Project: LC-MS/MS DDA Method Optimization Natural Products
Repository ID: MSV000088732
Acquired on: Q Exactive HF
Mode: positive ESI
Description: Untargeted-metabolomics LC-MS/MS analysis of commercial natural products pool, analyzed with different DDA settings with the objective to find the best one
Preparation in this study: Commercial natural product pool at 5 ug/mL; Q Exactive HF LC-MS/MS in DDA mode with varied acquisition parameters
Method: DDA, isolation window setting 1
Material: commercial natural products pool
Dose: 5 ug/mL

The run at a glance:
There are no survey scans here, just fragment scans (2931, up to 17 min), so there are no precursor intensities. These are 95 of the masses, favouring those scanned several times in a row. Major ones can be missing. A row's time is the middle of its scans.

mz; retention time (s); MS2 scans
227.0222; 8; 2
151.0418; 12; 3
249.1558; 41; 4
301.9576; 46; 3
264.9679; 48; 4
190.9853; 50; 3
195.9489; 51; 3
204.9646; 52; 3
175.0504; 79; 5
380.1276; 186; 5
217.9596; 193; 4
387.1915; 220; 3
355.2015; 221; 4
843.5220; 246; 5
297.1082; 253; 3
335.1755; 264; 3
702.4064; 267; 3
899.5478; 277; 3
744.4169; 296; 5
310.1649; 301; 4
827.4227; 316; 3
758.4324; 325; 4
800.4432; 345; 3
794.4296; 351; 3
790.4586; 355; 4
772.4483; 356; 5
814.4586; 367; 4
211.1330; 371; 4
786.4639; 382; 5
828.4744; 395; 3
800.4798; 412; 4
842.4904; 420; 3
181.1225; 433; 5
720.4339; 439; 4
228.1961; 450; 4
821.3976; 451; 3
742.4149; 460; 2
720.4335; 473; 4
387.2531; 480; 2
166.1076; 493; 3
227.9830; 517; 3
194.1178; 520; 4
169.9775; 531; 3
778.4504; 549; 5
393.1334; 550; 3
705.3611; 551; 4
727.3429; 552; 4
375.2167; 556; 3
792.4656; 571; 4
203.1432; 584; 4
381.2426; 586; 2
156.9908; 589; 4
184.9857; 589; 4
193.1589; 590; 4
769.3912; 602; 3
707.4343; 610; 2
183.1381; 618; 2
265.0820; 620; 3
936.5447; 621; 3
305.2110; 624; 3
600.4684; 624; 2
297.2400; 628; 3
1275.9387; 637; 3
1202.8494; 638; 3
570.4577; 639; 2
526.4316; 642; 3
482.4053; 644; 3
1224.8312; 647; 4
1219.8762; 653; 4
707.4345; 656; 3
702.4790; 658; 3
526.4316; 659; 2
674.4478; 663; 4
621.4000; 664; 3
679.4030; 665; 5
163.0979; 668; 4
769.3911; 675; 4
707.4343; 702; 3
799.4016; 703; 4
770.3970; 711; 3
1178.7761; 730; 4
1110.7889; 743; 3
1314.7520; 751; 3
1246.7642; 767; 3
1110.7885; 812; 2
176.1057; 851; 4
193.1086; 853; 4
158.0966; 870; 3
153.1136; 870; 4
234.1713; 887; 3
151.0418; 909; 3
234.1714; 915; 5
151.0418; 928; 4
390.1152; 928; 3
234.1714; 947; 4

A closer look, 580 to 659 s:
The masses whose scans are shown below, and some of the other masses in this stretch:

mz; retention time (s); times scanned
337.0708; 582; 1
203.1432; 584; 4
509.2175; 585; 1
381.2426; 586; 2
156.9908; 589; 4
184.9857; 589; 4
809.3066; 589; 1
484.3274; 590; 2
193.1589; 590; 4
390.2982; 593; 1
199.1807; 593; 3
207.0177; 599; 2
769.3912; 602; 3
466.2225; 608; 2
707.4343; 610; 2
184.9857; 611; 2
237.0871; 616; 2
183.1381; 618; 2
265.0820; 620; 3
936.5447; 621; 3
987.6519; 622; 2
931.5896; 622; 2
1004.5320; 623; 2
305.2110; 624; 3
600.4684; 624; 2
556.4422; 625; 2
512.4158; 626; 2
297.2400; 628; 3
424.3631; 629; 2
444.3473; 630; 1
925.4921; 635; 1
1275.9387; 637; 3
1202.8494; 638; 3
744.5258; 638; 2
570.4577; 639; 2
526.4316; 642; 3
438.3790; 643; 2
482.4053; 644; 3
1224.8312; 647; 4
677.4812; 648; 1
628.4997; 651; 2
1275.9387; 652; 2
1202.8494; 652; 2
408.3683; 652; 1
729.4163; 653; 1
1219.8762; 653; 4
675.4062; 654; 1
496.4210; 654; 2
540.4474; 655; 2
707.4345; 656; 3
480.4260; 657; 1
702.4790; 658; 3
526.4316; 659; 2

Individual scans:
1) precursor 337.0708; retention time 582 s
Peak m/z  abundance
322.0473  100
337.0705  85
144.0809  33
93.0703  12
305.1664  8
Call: Small ions: 144.0809 C10H10N+, 93.0703 C7H9+. Formula: undetermined. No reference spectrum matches.

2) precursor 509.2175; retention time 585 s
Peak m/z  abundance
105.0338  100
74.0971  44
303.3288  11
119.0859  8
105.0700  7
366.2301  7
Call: The ion is C29H33O8+. A better scan would help confirm this.
Assigned peaks:
  105.0338 = C7H5O+
  105.0700 = C8H9+
  119.0859 = C9H11+

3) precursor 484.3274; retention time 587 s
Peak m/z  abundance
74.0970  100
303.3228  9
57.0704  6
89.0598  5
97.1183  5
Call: Small ions: 89.0598 C4H9O2+, 57.0704 C4H9+. Formula: undetermined. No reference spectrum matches.

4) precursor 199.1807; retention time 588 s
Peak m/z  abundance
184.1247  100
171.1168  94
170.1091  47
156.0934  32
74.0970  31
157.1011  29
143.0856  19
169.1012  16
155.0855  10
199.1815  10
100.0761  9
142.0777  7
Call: Tentative composition C11H23N2O+.

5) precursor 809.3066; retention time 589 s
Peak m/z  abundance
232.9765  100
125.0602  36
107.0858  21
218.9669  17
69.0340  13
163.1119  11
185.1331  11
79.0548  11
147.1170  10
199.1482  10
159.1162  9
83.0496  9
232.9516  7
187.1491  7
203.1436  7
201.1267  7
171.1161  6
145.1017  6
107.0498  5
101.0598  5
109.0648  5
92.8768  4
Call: Tentatively CCc1c(Cl)c(O)c(Cl)c(O)c1C(=O)OC1C(C)OC(OCC2=CC=CCC(O)C(C)=CC(CC)C=C(C)C=C(C)C3CC(OC2=O)C(C)O3)C(OC)C1O or a related isomer (C41H54Cl2O12, [M+H]+).
Assigned peaks:
  69.0340 = C4H5O+
  79.0548 = C6H7+
  83.0496 = C5H7O+
  101.0598 = C5H9O2+
  107.0498 = C7H7O+
  107.0858 = C8H11+
  109.0648 = C7H9O+
  125.0602 = C7H9O2+
  145.1017 = C11H13+
  147.1170 = C11H15+
  159.1162 = C12H15+
  163.1119 = C11H15O+
  171.1161 = C13H15+
  185.1331 = C14H17+
  187.1491 = C14H19+
  199.1482 = C15H19+
  203.1436 = C14H19O+
  232.9765 = C9H7Cl2O3+

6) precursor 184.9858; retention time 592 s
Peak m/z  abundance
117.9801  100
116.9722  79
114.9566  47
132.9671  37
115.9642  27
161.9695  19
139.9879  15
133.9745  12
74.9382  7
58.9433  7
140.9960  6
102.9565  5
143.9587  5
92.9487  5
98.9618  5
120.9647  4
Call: Reads as inorganic or metal-containing ion.

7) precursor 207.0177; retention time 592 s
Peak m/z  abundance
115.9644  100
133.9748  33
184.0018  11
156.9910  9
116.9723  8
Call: Reads as inorganic or metal-containing ion.

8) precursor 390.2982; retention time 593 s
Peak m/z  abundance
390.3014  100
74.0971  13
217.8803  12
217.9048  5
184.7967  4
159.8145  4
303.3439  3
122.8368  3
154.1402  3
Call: Tentative composition C24H40NO3+.

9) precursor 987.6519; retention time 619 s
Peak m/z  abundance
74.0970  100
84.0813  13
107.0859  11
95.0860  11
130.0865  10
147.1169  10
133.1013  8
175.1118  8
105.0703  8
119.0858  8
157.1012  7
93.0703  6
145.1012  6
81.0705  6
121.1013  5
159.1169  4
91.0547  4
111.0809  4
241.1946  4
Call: Tentatively CCOC1CCC(CC(C)C2CC(=O)C(C)C=C(C)C(OCC)C(OC)C(=O)C(C)CC(C)C=CC=CC=C(C)C(OC)CC3CCC(C)C(O)(O3)C(=O)C(=O)N3CCCCC3C(=O)O2)CC1OC or a related isomer (C55H87NO13, [M+NH4]+).
Assigned peaks:
  74.0970 = C4H12N+
  81.0705 = C6H9+
  84.0813 = C5H10N+
  91.0547 = C7H7+
  93.0703 = C7H9+
  95.0860 = C7H11+
  105.0703 = C8H9+
  107.0859 = C8H11+
  111.0809 = C7H11O+
  119.0858 = C9H11+
  121.1013 = C9H13+
  130.0865 = C6H12NO2+
  133.1013 = C10H13+
  145.1012 = C11H13+
  147.1169 = C11H15+
  157.1012 = C12H13+
  159.1169 = C12H15+
  175.1118 = C12H15O+
  241.1946 = C18H25+
Structure candidates for C55H87NO13 [M+NH4]+, most likely first:
  CCCCOC1CCC(CC(C)C2CC(=O)C(C)C=C(C)C(O)C(OC)C(=O)C(C)CC(C)C=CC=CC=C(C)C(OC)CC3CCC(C)C(O)(O3)C(=O)C(=O)N3CCCCC3C(=O)O2)CC1OC: 6%
  CCOC1CCC(CC(C)C2CC(=O)C(C)C=C(C)C(OCC)C(OC)C(=O)C(C)CC(C)C=CC=CC=C(C)C(OC)CC3CCC(C)C(O)(O3)C(=O)C(=O)N3CCCCC3C(=O)O2)CC1OC: 6%
  C=C1C(C)CC(C)C=CC=CC=C(C)C(OC)CC2CCC(C)C(O)(O2)C(=O)C(=O)N2CCCCC2C(=O)OC(C(C)CC2CCC(OCCOC)C(OC)C2)CC(=O)C(C)C=C(C)C(O)C1OC: 5%
  CCCOC1CCC(CC(C)C2CC(=O)C(C)C=C(C)C(OC)C(OC)C(=O)C(C)CC(C)C=CC=CC=C(C)C(OC)CC3CCC(C)C(O)(O3)C(=O)C(=O)N3CCCCC3C(=O)O2)CC1OC: 4%
  not listed: 79%

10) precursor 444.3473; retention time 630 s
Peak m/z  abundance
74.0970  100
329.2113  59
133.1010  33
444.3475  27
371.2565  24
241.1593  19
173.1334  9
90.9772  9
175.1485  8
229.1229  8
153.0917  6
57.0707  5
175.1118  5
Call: Ion C28H46NO3+, likely [M+H]+ of C28H45NO3; structure open.
Assigned peaks:
  57.0707 = C4H9+
  74.0970 = C4H12N+
  133.1010 = C10H13+
  153.0917 = C9H13O2+
  173.1334 = C13H17+
  175.1118 = C12H15O+
  175.1485 = C13H19+
  229.1229 = C15H17O2+
  241.1593 = C17H21O+
  329.2113 = C21H29O3+
  444.3475 = precursor
Structure candidates for C28H45NO3 [M+H]+, most likely first:
  CC(C)CNC(=O)CCC(C)C1CCC2C3C(=O)CC4CC(=O)CCC4(C)C3CCC12C (in silico): 15%
  CC1CC2NC(=O)C=CC2(C)C2CCC3(C)C(C(C)CCC(=O)OC(C)(C)C)CCC3C12: 3%
  not listed: 82%

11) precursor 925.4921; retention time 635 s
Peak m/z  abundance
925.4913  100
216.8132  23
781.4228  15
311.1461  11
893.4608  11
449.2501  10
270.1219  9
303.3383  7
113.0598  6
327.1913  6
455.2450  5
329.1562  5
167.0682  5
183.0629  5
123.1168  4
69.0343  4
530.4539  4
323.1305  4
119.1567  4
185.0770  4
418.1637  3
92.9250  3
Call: Small ions: 123.1168 C9H15+, 113.0598 C6H9O2+. Formula: undetermined. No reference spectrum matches.

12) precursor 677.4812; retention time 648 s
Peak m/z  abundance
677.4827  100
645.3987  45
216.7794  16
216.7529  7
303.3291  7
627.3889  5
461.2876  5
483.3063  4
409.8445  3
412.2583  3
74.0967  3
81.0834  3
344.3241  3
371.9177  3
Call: The ion is C34H70NaO11+. Another ion of the same compound would help confirm this.

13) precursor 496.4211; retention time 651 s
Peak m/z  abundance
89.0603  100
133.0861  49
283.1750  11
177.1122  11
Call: Ion C26H58NO7+, likely [M+NH4]+ of C26H54O7; structure open.
Assigned peaks:
  283.1750 = C12H27O7+

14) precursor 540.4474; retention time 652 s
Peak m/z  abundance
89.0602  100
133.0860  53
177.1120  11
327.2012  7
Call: Tentatively CCCCCCCCCCCCCCOCCOCCOCCOCCOCCOCCOCCO or a related isomer (C28H58O8, [M+NH4]+). Likely class: Organooxygen compounds.
Assigned peaks:
  327.2012 = C14H31O8+

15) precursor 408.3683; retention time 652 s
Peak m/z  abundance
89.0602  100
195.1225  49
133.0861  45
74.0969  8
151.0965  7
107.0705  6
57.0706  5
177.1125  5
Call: Tentatively 2-[2-[2-(2-tetradecoxyethoxy)ethoxy]ethoxy]ethanol, CCCCCCCCCCCCCCOCCOCCOCCOCCO or a related isomer (C22H46O5, [M+NH4]+).
Assigned peaks:
  57.0706 = C4H9+
  107.0705 = C4H11O3+
  151.0965 = C6H15O4+
  195.1225 = C8H19O5+

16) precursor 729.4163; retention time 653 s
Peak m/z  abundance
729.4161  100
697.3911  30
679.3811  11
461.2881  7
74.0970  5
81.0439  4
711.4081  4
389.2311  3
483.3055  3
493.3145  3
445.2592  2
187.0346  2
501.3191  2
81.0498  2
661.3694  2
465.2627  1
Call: Precursor loses CH4O to 697.3911. Small ions: 74.0970 C4H12N+. Formula: undetermined. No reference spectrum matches.

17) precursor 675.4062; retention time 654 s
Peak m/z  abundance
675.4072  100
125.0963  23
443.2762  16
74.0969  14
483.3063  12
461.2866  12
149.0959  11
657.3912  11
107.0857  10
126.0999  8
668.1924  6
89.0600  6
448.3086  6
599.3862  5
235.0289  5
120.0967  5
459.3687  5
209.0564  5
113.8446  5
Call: Tentative composition C36H60NaO10+.

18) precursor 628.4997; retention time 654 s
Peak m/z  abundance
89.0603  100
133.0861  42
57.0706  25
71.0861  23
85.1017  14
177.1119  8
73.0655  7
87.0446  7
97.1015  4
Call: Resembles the [M+NH4]+ spectrum of Polidocanol (CCCCCCCCCCCCOCCOCCOCCOCCOCCOCCOCCOCCOCCO, m/z 600.4681); the precursor differs by +C2H4. Ion C32H70NO10+, neutral C32H66O10. Likely change: C2H4 more (chain two carbons longer, or two methyls). Treat the relationship as a lead only.
Assigned peaks:
  57.0706 = C4H9+
  71.0861 = C5H11+
  73.0655 = C4H9O+
  85.1017 = C6H13+
  87.0446 = C4H7O2+
  89.0603 = C4H9O2+
  97.1015 = C7H13+
  133.0861 = C6H13O3+
  177.1119 = C8H17O4+

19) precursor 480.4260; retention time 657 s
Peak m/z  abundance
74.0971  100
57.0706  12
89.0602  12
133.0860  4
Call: Tentative composition C26H58NO6+. Likely class: Organooxygen compounds.
Assigned peaks:
  57.0706 = C4H9+

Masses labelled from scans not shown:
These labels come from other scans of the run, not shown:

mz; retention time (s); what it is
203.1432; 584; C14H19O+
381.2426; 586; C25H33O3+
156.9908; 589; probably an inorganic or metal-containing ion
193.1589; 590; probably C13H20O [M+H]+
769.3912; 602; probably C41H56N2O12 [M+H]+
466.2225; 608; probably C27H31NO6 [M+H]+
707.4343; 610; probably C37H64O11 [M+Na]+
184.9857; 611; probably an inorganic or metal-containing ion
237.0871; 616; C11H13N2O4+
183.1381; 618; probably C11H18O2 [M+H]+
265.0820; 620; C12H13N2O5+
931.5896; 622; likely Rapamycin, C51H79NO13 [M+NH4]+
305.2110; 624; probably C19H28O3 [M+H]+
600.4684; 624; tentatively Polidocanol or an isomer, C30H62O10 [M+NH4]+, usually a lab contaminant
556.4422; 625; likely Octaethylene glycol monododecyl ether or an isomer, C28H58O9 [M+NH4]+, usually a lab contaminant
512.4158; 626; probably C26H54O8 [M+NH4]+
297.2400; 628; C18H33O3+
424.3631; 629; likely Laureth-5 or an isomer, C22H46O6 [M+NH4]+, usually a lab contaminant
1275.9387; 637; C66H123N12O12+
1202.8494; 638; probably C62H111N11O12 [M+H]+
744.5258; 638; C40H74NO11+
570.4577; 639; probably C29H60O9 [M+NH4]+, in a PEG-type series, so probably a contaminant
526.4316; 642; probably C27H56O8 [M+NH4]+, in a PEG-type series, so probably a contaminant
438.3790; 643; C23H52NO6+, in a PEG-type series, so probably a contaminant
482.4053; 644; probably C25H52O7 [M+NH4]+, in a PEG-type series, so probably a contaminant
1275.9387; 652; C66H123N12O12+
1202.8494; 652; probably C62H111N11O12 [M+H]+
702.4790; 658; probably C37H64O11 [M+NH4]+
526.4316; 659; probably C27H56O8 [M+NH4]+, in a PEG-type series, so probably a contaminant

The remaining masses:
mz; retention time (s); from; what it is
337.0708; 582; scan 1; no label
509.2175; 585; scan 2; probably C29H33O8+
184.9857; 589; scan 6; probably an inorganic or metal-containing ion
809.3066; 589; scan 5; tentatively CCc1c(Cl)c(O)c(Cl)c(O)c1C(=O)OC1C(C)OC(OCC2=CC=CCC(O)C(C)=CC(CC)C=C(C)C=C(C)C3CC(OC2=O)C(C)O3)C(OC)C1O or an isomer, C41H54Cl2O12 [M+H]+
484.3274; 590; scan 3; no label
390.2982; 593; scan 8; tentatively C24H40NO3+
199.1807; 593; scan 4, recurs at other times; tentatively C11H23N2O+ (perhaps background, or a peak's tail)
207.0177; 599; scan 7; probably an inorganic or metal-containing ion
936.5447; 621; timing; probably [M+Na]+ of the molecule that gives 931.5896 (likely Rapamycin)
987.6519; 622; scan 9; tentatively CCOC1CCC(CC(C)C2CC(=O)C(C)C=C(C)C(OCC)C(OC)C(=O)C(C)CC(C)C=CC=CC=C(C)C(OC)CC3CCC(C)C(O)(O3)C(=O)C(=O)N3CCCCC3C(=O)O2)CC1OC or an isomer, C55H87NO13 [M+NH4]+
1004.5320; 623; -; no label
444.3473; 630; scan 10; probably C28H45NO3 [M+H]+
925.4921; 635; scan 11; no label
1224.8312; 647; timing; probably [M+Na]+ of the molecule that gives 1202.8494 (C62H111N11O12)
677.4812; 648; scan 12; probably C34H70NaO11+
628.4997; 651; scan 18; probably C32H66O10 [M+NH4]+, in a PEG-type series, so probably a contaminant
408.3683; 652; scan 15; tentatively 2-[2-[2-(2-tetradecoxyethoxy)ethoxy]ethoxy]ethanol or an isomer, C22H46O5 [M+NH4]+, usually a lab contaminant
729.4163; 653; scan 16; no label
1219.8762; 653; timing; probably [M+NH4]+ of the molecule that gives 1202.8494 (C62H111N11O12)
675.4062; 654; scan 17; tentatively C36H60NaO10+
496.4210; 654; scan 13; probably C26H54O7 [M+NH4]+, in a PEG-type series, so probably a contaminant
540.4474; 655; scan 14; tentatively CCCCCCCCCCCCCCOCCOCCOCCOCCOCCOCCOCCO or an isomer, C28H58O8 [M+NH4]+, usually a lab contaminant
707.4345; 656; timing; probably [M+Na]+ of the molecule that gives 702.4790 (C37H64O11)
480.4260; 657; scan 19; tentatively C26H58NO6+, in a PEG-type series, so probably a contaminant

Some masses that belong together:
- At 622 s, 2 masses probably come from one molecule, likely Rapamycin (C51H79NO13): 931.5896 [M+NH4]+ and 936.5447 [M+Na]+.
- At 652 s, 3 masses probably come from one molecule, C62H111N11O12: 1202.8494 [M+H]+, 1224.8312 [M+Na]+ and 1219.8762 [M+NH4]+.
- At 658 s, 2 masses probably come from one molecule, C37H64O11: 702.4790 [M+NH4]+ and 707.4345 [M+Na]+.